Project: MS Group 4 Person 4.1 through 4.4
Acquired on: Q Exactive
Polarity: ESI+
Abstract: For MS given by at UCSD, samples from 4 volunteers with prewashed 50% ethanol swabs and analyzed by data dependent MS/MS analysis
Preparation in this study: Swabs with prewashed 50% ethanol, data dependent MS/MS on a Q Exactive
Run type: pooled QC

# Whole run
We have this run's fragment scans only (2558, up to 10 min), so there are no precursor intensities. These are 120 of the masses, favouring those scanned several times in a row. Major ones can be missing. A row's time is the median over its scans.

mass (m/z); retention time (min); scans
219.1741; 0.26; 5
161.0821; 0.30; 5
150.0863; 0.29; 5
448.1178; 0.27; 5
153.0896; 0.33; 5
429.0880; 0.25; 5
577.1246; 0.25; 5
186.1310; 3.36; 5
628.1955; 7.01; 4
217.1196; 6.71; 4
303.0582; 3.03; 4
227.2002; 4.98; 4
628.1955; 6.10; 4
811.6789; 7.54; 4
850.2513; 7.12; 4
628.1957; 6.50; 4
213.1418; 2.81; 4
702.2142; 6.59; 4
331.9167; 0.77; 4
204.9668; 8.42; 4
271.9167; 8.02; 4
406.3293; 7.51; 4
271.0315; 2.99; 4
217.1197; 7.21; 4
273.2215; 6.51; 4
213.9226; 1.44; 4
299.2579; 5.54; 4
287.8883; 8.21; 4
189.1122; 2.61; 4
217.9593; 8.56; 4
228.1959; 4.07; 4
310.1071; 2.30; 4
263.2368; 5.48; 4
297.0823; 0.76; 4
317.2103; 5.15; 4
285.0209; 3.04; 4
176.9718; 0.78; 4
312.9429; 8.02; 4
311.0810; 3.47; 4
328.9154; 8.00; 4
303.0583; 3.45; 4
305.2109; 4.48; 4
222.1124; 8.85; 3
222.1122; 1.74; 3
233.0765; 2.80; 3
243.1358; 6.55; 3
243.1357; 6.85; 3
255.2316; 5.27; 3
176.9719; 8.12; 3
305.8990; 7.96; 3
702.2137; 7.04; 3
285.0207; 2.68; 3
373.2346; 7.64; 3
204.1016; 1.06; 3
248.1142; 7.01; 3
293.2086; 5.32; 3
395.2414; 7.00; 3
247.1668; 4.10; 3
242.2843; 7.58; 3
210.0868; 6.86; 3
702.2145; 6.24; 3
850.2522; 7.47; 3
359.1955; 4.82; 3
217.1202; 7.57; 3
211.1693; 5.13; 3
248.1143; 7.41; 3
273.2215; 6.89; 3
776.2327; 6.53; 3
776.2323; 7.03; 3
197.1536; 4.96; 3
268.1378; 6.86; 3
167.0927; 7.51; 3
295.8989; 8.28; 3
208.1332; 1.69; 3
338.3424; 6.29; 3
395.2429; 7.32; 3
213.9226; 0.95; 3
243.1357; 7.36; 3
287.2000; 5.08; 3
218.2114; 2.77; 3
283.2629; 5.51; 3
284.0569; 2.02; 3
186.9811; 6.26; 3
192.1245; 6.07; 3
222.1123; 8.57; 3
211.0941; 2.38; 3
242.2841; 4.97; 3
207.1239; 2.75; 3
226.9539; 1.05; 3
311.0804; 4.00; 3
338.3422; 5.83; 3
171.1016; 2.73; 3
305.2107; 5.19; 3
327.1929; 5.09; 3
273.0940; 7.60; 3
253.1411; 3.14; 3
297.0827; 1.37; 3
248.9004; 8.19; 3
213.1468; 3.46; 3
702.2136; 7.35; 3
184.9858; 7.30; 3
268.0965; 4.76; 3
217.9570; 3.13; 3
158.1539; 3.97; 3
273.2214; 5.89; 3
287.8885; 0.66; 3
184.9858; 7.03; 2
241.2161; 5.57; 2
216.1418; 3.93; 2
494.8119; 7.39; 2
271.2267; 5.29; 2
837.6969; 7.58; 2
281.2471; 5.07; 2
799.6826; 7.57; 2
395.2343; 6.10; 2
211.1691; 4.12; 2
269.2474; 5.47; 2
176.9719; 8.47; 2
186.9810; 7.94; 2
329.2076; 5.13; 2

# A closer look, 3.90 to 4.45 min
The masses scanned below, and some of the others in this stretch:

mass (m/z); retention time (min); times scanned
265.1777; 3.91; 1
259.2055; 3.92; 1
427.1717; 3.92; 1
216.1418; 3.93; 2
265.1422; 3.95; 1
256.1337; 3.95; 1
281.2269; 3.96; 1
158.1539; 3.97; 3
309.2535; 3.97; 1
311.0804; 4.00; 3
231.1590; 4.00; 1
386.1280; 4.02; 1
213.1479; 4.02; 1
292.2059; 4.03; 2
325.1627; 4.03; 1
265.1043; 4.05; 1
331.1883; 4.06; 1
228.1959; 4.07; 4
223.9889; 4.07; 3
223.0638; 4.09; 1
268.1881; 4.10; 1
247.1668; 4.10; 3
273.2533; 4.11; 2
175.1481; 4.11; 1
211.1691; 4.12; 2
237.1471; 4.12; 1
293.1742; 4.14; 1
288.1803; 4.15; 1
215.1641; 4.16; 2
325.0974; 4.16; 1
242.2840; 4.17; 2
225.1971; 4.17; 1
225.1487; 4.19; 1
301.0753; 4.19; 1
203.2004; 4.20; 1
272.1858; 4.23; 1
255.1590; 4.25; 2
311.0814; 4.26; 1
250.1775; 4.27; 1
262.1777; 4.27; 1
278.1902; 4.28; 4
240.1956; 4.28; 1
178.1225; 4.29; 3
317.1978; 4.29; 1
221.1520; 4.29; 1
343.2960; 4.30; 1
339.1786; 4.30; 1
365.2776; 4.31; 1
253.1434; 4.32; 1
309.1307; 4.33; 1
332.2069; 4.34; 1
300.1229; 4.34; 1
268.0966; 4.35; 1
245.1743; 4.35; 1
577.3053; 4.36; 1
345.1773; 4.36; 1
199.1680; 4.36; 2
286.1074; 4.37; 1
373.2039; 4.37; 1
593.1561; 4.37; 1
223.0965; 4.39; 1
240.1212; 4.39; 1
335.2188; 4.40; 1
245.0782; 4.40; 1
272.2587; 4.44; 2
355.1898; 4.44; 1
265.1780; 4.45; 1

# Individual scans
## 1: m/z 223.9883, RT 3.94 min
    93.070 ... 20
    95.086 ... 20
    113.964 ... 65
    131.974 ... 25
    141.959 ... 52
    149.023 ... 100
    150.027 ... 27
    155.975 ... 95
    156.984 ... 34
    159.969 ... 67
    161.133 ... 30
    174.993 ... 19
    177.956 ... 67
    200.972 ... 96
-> Likely inorganic or metal-containing ion.

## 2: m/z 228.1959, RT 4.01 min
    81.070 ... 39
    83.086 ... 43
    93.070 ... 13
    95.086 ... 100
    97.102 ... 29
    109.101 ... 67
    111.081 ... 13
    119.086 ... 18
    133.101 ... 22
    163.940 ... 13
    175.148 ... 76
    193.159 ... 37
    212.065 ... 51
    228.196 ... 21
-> Composition C13H26NO2+; not identified further. Likely class: Fatty Acyls.
Fragment ions:
  81.070: C6H9+ loss of C7H17NO2
  83.086: C6H11+ loss of C7H15NO2
  93.070: C7H9+
  95.086: C7H11+ loss of C6H15NO2
  97.102: C7H13+ loss of C6H13NO2
  109.101: C8H13+ loss of C5H13NO2
  111.081: C7H11O+ loss of C6H15NO
  119.086: C9H11+
  133.101: C10H13+
  175.148: C13H19+ loss of 2 H2O + NH3
  193.159: C13H21O+ loss of H2O + NH3
  228.196: precursor

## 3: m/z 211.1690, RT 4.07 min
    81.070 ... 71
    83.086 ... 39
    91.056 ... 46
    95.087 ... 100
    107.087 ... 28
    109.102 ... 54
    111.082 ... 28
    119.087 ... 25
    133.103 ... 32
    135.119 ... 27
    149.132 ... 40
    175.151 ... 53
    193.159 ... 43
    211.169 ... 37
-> Composition C13H23O2+; not identified further. This ion alone may not settle the call.

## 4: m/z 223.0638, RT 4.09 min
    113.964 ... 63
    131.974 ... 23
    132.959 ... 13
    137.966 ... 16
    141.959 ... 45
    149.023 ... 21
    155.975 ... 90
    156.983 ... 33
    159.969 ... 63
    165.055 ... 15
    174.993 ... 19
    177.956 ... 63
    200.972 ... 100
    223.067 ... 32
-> Likely inorganic or metal-containing ion.

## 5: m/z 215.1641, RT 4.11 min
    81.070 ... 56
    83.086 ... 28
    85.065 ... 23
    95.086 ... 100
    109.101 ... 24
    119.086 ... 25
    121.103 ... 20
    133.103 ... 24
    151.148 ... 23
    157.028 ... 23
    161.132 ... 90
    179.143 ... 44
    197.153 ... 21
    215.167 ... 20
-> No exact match. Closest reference: 3-Hydroxydecanoic acid, CCCCCCCC(O)CC(=O)O ([M+H]+ 189.1485), shifted by +26.0157 (+C2H2). That gives C12H22O3 ([M+H]+). Probably C2H2 more (two carbons and a double bond); the site is not known. The formula is firmer than the structure.
Fragment ions:
  81.070: C6H9+ loss of C6H14O3
  83.086: C6H11+ loss of C6H12O3
  85.065: C5H9O+ loss of C7H14O2
  95.086: C7H11+ loss of C5H12O3
  109.101: C8H13+ loss of C4H10O3
  119.086: C9H11+
  161.132: C12H17+ loss of 3 H2O
  179.143: C12H19O+ loss of 2 H2O

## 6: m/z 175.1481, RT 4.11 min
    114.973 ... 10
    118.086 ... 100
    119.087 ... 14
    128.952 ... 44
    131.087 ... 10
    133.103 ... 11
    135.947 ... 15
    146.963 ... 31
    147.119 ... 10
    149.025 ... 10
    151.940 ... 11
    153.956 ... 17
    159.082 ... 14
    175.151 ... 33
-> Composition C13H19+; not identified further. May be an in-source fragment. Much of the strong signal is not assigned to this ion.

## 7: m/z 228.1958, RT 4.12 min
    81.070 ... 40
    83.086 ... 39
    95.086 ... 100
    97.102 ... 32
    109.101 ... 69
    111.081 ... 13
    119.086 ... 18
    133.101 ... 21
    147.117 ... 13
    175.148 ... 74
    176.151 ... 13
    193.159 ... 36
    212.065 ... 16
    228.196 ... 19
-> Composition C13H26NO2+; not identified further. Likely class: Fatty Acyls.
Fragment ions:
  81.070: C6H9+ loss of C7H17NO2
  83.086: C6H11+ loss of C7H15NO2
  95.086: C7H11+ loss of C6H15NO2
  97.102: C7H13+ loss of C6H13NO2
  109.101: C8H13+ loss of C5H13NO2
  111.081: C7H11O+ loss of C6H15NO
  119.086: C9H11+
  133.101: C10H13+
  147.117: C11H15+
  175.148: C13H19+ loss of 2 H2O + NH3
  193.159: C13H21O+ loss of H2O + NH3
  228.196: precursor

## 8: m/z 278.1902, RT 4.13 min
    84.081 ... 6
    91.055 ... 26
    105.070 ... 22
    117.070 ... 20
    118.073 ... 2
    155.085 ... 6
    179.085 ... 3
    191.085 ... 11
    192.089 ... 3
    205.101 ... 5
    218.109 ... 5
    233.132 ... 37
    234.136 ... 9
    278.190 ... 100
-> Composition C20H24N+; not identified further.
Fragment ions:
  84.081: C5H10N+ loss of C15H14
  91.055: C7H7+ loss of C13H17N
  105.070: C8H9+ loss of C12H15N
  117.070: C9H9+ loss of C11H15N
  155.085: C12H11+ loss of C8H13N
  179.085: C14H11+ loss of C6H13N
  191.085: C15H11+ loss of C5H13N
  205.101: C16H13+ loss of C4H11N
  218.109: C17H14+•
  233.132: C18H17+ loss of C2H7N
  278.190: precursor

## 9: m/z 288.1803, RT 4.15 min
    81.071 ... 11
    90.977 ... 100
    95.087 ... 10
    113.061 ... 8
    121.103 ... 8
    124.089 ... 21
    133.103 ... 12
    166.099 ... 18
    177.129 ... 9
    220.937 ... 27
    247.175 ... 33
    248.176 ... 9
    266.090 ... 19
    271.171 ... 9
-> Tentative composition C14H26NO5+. Much of the strong signal is not assigned to this ion.

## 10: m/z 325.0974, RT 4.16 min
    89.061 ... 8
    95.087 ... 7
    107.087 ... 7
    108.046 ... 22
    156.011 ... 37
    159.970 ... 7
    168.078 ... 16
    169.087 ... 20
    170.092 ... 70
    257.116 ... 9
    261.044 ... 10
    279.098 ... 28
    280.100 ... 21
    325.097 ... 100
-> Low-mass fragments fit 170.092 C7H12N3O2+, 169.087 C9H13O3+.

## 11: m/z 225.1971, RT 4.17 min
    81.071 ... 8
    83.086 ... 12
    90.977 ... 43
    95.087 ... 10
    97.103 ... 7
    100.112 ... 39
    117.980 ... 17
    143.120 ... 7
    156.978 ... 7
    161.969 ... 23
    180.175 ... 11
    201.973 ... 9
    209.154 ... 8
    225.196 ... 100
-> Tentative composition C13H25N2O+. A better scan would help confirm this.

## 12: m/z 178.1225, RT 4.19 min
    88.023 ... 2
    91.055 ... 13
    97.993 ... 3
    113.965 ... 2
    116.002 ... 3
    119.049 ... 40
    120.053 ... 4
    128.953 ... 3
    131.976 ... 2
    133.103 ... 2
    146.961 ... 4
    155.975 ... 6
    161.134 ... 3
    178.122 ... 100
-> Composition C11H16NO+; not identified further.
Fragment ions:
  91.055: C7H7+ loss of C4H9NO
  119.049: C8H7O+ loss of C3H9N
  178.122: precursor

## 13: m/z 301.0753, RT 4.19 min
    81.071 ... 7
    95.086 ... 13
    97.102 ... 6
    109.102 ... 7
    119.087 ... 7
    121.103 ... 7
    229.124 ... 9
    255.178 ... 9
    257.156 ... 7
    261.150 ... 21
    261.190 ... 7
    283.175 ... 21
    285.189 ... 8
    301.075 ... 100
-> Composition C18H15NaOP+; not identified further. This ion alone may not settle the call.

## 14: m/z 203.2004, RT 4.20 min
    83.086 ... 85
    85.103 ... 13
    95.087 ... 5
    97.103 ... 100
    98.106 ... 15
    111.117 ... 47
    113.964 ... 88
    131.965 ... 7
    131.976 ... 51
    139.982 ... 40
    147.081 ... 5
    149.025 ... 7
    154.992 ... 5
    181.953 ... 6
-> Ion C12H27O2+, likely [M+H]+ of C12H26O2; structure open.

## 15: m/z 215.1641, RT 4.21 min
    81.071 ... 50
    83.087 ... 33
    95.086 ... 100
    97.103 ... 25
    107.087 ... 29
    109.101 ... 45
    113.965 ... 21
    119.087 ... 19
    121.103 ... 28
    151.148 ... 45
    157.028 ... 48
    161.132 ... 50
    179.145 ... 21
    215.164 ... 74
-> Tentative composition C12H23O3+. The call may need more than this one scan.
Fragment ions:
  81.071: C6H9+ loss of C6H14O3
  95.086: C7H11+ loss of C5H12O3
  109.101: C8H13+ loss of C4H10O3
  119.087: C9H11+
  151.148: C11H19+ loss of CH2O2 + H2O
  161.132: C12H17+ loss of 3 H2O
  215.164: precursor

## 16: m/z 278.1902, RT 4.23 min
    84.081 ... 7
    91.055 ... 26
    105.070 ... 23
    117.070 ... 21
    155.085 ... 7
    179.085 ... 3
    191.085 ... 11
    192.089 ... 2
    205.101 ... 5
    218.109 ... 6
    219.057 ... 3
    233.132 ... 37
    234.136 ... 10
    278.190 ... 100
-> Composition C20H24N+; not identified further. Likely class: Dibenzocycloheptenes.
Fragment ions:
  84.081: C5H10N+ loss of C15H14
  91.055: C7H7+ loss of C13H17N
  105.070: C8H9+ loss of C12H15N
  117.070: C9H9+ loss of C11H15N
  155.085: C12H11+ loss of C8H13N
  179.085: C14H11+ loss of C6H13N
  191.085: C15H11+ loss of C5H13N
  205.101: C16H13+ loss of C4H11N
  218.109: C17H14+•
  233.132: C18H17+ loss of C2H7N
  278.190: precursor

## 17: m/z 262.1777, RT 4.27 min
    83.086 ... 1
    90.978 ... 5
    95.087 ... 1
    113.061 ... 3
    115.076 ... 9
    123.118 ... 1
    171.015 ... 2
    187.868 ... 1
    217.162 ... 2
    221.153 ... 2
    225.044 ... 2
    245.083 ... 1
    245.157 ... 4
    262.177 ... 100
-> Composition C14H25NNaO2+; not identified further. This ion alone may not settle the call.

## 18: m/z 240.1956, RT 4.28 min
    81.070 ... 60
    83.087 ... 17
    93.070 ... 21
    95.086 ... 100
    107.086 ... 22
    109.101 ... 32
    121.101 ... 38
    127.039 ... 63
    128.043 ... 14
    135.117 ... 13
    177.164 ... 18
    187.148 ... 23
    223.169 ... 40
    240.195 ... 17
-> Composition C14H26NO2+; not identified further.
Fragment ions:
  81.070: C6H9+ loss of C8H17NO2
  93.070: C7H9+ loss of C7H17NO2
  95.086: C7H11+ loss of C7H15NO2
  107.086: C8H11+ loss of C6H15NO2
  109.101: C8H13+ loss of C6H13NO2
  121.101: C9H13+ loss of C5H13NO2
  135.117: C10H15+ loss of C4H11NO2
  177.164: C13H21+ loss of CH5NO2
  187.148: C14H19+ loss of 2 H2O + NH3
  223.169: C14H23O2+ loss of NH3
  240.195: precursor

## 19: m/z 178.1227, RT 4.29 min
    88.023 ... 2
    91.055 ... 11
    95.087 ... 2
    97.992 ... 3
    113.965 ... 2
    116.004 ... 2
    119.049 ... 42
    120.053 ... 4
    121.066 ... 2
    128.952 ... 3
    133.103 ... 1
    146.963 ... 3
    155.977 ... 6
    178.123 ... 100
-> Composition C11H16NO+; not identified further.
Fragment ions:
  91.055: C7H7+ loss of C4H9NO
  119.049: C8H7O+ loss of C3H9N
  121.066: C8H9O+ loss of C3H7N
  178.123: precursor

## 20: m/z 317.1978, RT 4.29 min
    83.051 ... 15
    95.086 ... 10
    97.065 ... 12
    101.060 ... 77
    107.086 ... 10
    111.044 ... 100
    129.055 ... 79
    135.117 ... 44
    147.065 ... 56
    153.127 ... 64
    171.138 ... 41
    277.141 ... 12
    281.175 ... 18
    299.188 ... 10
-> Low-mass fragments fit 153.127 C10H17O+, 135.117 C10H15+, 129.055 C6H9O3+, 111.044 C6H7O2+, 107.086 C8H11+, 101.060 C5H9O2+, 97.065 C6H9O+, 95.086 C7H11+.

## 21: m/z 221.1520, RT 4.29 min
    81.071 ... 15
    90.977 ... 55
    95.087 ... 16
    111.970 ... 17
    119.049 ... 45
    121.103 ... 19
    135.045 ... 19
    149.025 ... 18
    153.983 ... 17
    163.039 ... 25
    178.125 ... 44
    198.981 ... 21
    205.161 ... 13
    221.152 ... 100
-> Tentative composition C12H22NaO2+. This ion alone may not settle the call.

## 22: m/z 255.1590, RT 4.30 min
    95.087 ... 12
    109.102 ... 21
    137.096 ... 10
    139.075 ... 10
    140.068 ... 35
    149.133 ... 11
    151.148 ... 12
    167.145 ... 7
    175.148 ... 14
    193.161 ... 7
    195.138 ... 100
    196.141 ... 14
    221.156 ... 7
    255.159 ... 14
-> Composition C14H23O4+; not identified further. This ion alone may not settle the call.
Fragment ions:
  109.102: C8H13+ loss of C6H10O4
  137.096: C9H13O+ loss of C5H10O3
  139.075: C8H11O2+ loss of C6H12O2
  149.133: C11H17+ loss of C3H6O4
  151.148: C11H19+ loss of C3H4O4
  175.148: C13H19+ loss of CH4O4
  195.138: C12H19O2+ loss of C2H4O2
  255.159: precursor

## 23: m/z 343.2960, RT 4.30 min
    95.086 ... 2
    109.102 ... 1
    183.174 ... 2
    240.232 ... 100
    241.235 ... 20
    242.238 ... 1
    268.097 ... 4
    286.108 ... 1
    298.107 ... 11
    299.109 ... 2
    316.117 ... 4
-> Composition C19H39N2O3+; not identified further.
Fragment ions:
  240.232: C15H30NO+ loss of C4H9NO2

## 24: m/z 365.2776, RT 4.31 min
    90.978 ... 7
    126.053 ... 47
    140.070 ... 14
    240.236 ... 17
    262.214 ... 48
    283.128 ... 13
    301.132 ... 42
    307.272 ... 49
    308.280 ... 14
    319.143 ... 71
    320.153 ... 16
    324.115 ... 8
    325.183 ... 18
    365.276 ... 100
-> Composition C19H38N2NaO3+; not identified further. A better scan would help confirm this.

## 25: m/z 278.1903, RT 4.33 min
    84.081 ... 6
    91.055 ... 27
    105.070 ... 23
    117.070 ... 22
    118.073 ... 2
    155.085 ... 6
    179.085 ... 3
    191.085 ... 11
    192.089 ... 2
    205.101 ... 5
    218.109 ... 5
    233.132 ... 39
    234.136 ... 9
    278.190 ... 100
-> Composition C20H24N+; not identified further.
Fragment ions:
  84.081: C5H10N+ loss of C15H14
  91.055: C7H7+ loss of C13H17N
  105.070: C8H9+ loss of C12H15N
  117.070: C9H9+ loss of C11H15N
  155.085: C12H11+ loss of C8H13N
  179.085: C14H11+ loss of C6H13N
  191.085: C15H11+ loss of C5H13N
  205.101: C16H13+ loss of C4H11N
  218.109: C17H14+•
  233.132: C18H17+ loss of C2H7N
  278.190: precursor

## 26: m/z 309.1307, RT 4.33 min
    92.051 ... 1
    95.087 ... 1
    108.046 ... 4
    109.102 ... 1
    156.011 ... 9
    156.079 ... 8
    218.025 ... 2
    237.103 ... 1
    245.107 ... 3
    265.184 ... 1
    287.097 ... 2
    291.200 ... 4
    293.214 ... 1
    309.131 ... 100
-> Tentative composition C14H22NaO6+. The call may need more than this one scan.

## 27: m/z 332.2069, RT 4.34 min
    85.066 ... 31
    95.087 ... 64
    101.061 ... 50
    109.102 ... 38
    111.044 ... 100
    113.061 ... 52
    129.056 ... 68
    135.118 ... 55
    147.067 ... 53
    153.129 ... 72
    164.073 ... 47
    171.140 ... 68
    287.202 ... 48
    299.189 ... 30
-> Tentative composition C16H30NO6+. The call may need more than this one scan.

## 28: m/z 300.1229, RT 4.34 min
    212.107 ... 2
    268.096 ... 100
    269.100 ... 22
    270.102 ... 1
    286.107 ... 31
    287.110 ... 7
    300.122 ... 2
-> Ion C17H18NO4+, likely [M+H]+ of C17H17NO4; structure open.
Fragment ions:
  268.096: C16H14NO3+ loss of CH4O
  286.107: C16H16NO4+ loss of CH2
  300.122: precursor
Structure candidates for C17H17NO4 [M+H]+, most likely first:
  COC(=O)c1cc2cc3c4c(c2oc1=O)CCCN4CCC3 (in silico): 20%
  none of these: 80%

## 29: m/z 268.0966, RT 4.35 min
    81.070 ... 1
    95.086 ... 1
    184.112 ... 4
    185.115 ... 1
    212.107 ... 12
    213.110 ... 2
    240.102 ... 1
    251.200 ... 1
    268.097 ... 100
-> Composition C16H14NO3+; not identified further.
Fragment ions:
  81.070: C6H9+ loss of C10H5NO3
  184.112: C13H14N+ loss of C3O3
  212.107: C14H14NO+ loss of C2O2
  240.102: C15H14NO2+ loss of CO
  268.097: precursor

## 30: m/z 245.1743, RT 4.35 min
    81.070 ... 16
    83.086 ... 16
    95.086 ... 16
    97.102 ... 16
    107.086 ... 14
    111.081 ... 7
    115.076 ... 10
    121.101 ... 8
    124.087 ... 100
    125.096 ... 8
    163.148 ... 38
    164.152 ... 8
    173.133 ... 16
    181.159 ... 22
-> Tentatively Brassylic acid, O=C(O)CCCCCCCCCCCC(=O)O or a related isomer (C13H24O4, [M+H]+).
Fragment ions:
  81.070: C6H9+ loss of C7H16O4
  83.086: C6H11+ loss of C7H14O4
  95.086: C7H11+ loss of C6H14O4
  97.102: C7H13+ loss of C6H12O4
  107.086: C8H11+
  111.081: C7H11O+ loss of C6H14O3
  115.076: C6H11O2+ loss of C7H14O2
  121.101: C9H13+
  125.096: C8H13O+ loss of C5H12O3
  163.148: C12H19+
  173.133: C13H17+
  181.159: C12H21O+ loss of CH2O2 + H2O

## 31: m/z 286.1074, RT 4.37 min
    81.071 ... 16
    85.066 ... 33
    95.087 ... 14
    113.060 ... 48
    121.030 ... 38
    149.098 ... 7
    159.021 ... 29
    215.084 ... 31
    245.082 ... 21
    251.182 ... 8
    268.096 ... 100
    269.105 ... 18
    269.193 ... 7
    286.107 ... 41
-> Ion C16H16NO4+, likely [M+H]+ of C16H15NO4; structure open.

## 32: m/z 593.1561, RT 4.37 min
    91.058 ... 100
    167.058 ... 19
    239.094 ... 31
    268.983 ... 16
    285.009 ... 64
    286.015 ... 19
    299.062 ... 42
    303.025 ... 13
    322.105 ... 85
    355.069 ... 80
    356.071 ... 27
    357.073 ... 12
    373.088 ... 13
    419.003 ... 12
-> Likely siloxane background ion.

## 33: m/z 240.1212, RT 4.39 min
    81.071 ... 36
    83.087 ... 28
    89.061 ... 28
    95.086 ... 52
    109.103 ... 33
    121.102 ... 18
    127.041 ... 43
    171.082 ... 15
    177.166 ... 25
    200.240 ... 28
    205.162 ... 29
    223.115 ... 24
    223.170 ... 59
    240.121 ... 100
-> Low-mass fragments fit 95.086 C7H11+.

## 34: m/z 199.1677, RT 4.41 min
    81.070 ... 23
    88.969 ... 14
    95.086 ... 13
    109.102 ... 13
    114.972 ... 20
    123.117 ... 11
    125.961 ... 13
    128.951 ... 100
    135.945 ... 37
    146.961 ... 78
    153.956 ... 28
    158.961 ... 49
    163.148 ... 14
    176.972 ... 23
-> Tentative composition C12H23O2+. Much of the strong signal is not assigned to this ion.

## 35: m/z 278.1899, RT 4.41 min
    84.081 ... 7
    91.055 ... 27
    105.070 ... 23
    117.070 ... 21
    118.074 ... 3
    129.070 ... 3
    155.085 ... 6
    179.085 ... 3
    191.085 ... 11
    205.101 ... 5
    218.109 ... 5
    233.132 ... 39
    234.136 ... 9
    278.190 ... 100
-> Composition C20H24N+; not identified further. Likely class: Dibenzocycloheptenes.
Fragment ions:
  84.081: C5H10N+ loss of C15H14
  91.055: C7H7+ loss of C13H17N
  105.070: C8H9+ loss of C12H15N
  117.070: C9H9+ loss of C11H15N
  129.070: C10H9+ loss of C10H15N
  155.085: C12H11+ loss of C8H13N
  179.085: C14H11+ loss of C6H13N
  191.085: C15H11+ loss of C5H13N
  205.101: C16H13+ loss of C4H11N
  218.109: C17H14+•
  233.132: C18H17+ loss of C2H7N
  278.190: precursor

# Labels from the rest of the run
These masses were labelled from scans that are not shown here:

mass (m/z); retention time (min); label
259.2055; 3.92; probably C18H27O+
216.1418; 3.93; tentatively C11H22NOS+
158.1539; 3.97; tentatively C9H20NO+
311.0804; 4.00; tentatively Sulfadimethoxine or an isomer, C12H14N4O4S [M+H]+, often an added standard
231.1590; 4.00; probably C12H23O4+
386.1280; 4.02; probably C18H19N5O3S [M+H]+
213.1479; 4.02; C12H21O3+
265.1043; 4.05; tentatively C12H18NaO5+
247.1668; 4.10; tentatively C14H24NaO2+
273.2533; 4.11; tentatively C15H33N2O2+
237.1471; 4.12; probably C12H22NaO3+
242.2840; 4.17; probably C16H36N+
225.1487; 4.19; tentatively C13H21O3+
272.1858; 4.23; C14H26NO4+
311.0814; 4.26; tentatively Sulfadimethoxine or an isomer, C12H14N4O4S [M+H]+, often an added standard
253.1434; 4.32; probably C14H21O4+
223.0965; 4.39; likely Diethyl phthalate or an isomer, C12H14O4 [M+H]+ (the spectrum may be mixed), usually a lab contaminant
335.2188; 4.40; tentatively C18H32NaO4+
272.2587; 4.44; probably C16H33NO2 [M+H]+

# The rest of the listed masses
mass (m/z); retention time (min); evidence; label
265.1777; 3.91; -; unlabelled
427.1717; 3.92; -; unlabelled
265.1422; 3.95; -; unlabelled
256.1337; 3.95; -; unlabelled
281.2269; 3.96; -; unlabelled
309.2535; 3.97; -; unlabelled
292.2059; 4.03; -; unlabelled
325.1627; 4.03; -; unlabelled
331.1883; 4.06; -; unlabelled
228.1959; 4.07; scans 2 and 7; C13H26NO2+
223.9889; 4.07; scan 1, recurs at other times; probably an inorganic or metal-containing ion (perhaps background, or a peak's tail)
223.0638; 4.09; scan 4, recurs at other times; probably an inorganic or metal-containing ion (perhaps background, or a peak's tail)
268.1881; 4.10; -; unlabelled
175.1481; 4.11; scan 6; probably C13H19+ (the spectrum may be mixed)
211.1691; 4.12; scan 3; probably C13H23O2+
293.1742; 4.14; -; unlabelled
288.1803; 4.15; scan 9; tentatively C14H26NO5+ (the spectrum may be mixed)
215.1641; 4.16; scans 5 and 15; probably C12H22O3 [M+H]+
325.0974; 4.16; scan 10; unlabelled
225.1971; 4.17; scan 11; tentatively C13H25N2O+
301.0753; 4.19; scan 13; probably C18H15NaOP+
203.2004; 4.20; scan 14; probably C12H26O2 [M+H]+
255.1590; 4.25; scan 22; probably C14H23O4+
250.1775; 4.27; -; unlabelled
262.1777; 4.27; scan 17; probably C14H25NNaO2+
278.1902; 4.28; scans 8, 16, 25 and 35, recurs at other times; C20H24N+ (perhaps background, or a peak's tail)
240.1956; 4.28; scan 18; C14H26NO2+
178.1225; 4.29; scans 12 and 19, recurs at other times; C11H16NO+ (perhaps background, or a peak's tail)
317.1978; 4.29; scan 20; unlabelled
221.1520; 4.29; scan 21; tentatively C12H22NaO2+
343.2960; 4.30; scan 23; C19H39N2O3+
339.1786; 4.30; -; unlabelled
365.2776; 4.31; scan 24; probably C19H38N2NaO3+
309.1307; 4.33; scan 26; tentatively C14H22NaO6+
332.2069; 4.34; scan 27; tentatively C16H30NO6+
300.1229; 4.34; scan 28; probably C17H17NO4 [M+H]+
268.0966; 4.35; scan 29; C16H14NO3+
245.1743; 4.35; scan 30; tentatively Brassylic acid or an isomer, C13H24O4 [M+H]+, usually a lab contaminant
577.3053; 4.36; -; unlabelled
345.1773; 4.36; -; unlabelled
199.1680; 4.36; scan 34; tentatively C12H23O2+ (the spectrum may be mixed)
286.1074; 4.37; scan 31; probably C16H15NO4 [M+H]+
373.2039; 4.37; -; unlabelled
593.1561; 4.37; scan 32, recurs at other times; probably a siloxane background ion (perhaps background, or a peak's tail)
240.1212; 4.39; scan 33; unlabelled
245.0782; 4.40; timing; probably [M+Na]+ of the molecule that gives 223.0965 (likely Diethyl phthalate or an isomer), usually a lab contaminant
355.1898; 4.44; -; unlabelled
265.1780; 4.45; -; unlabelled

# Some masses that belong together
- At 4.39 min, 2 masses probably come from one molecule, likely Diethyl phthalate or an isomer (C12H14O4), usually a lab contaminant: 223.0965 [M+H]+ and 245.0782 [M+Na]+.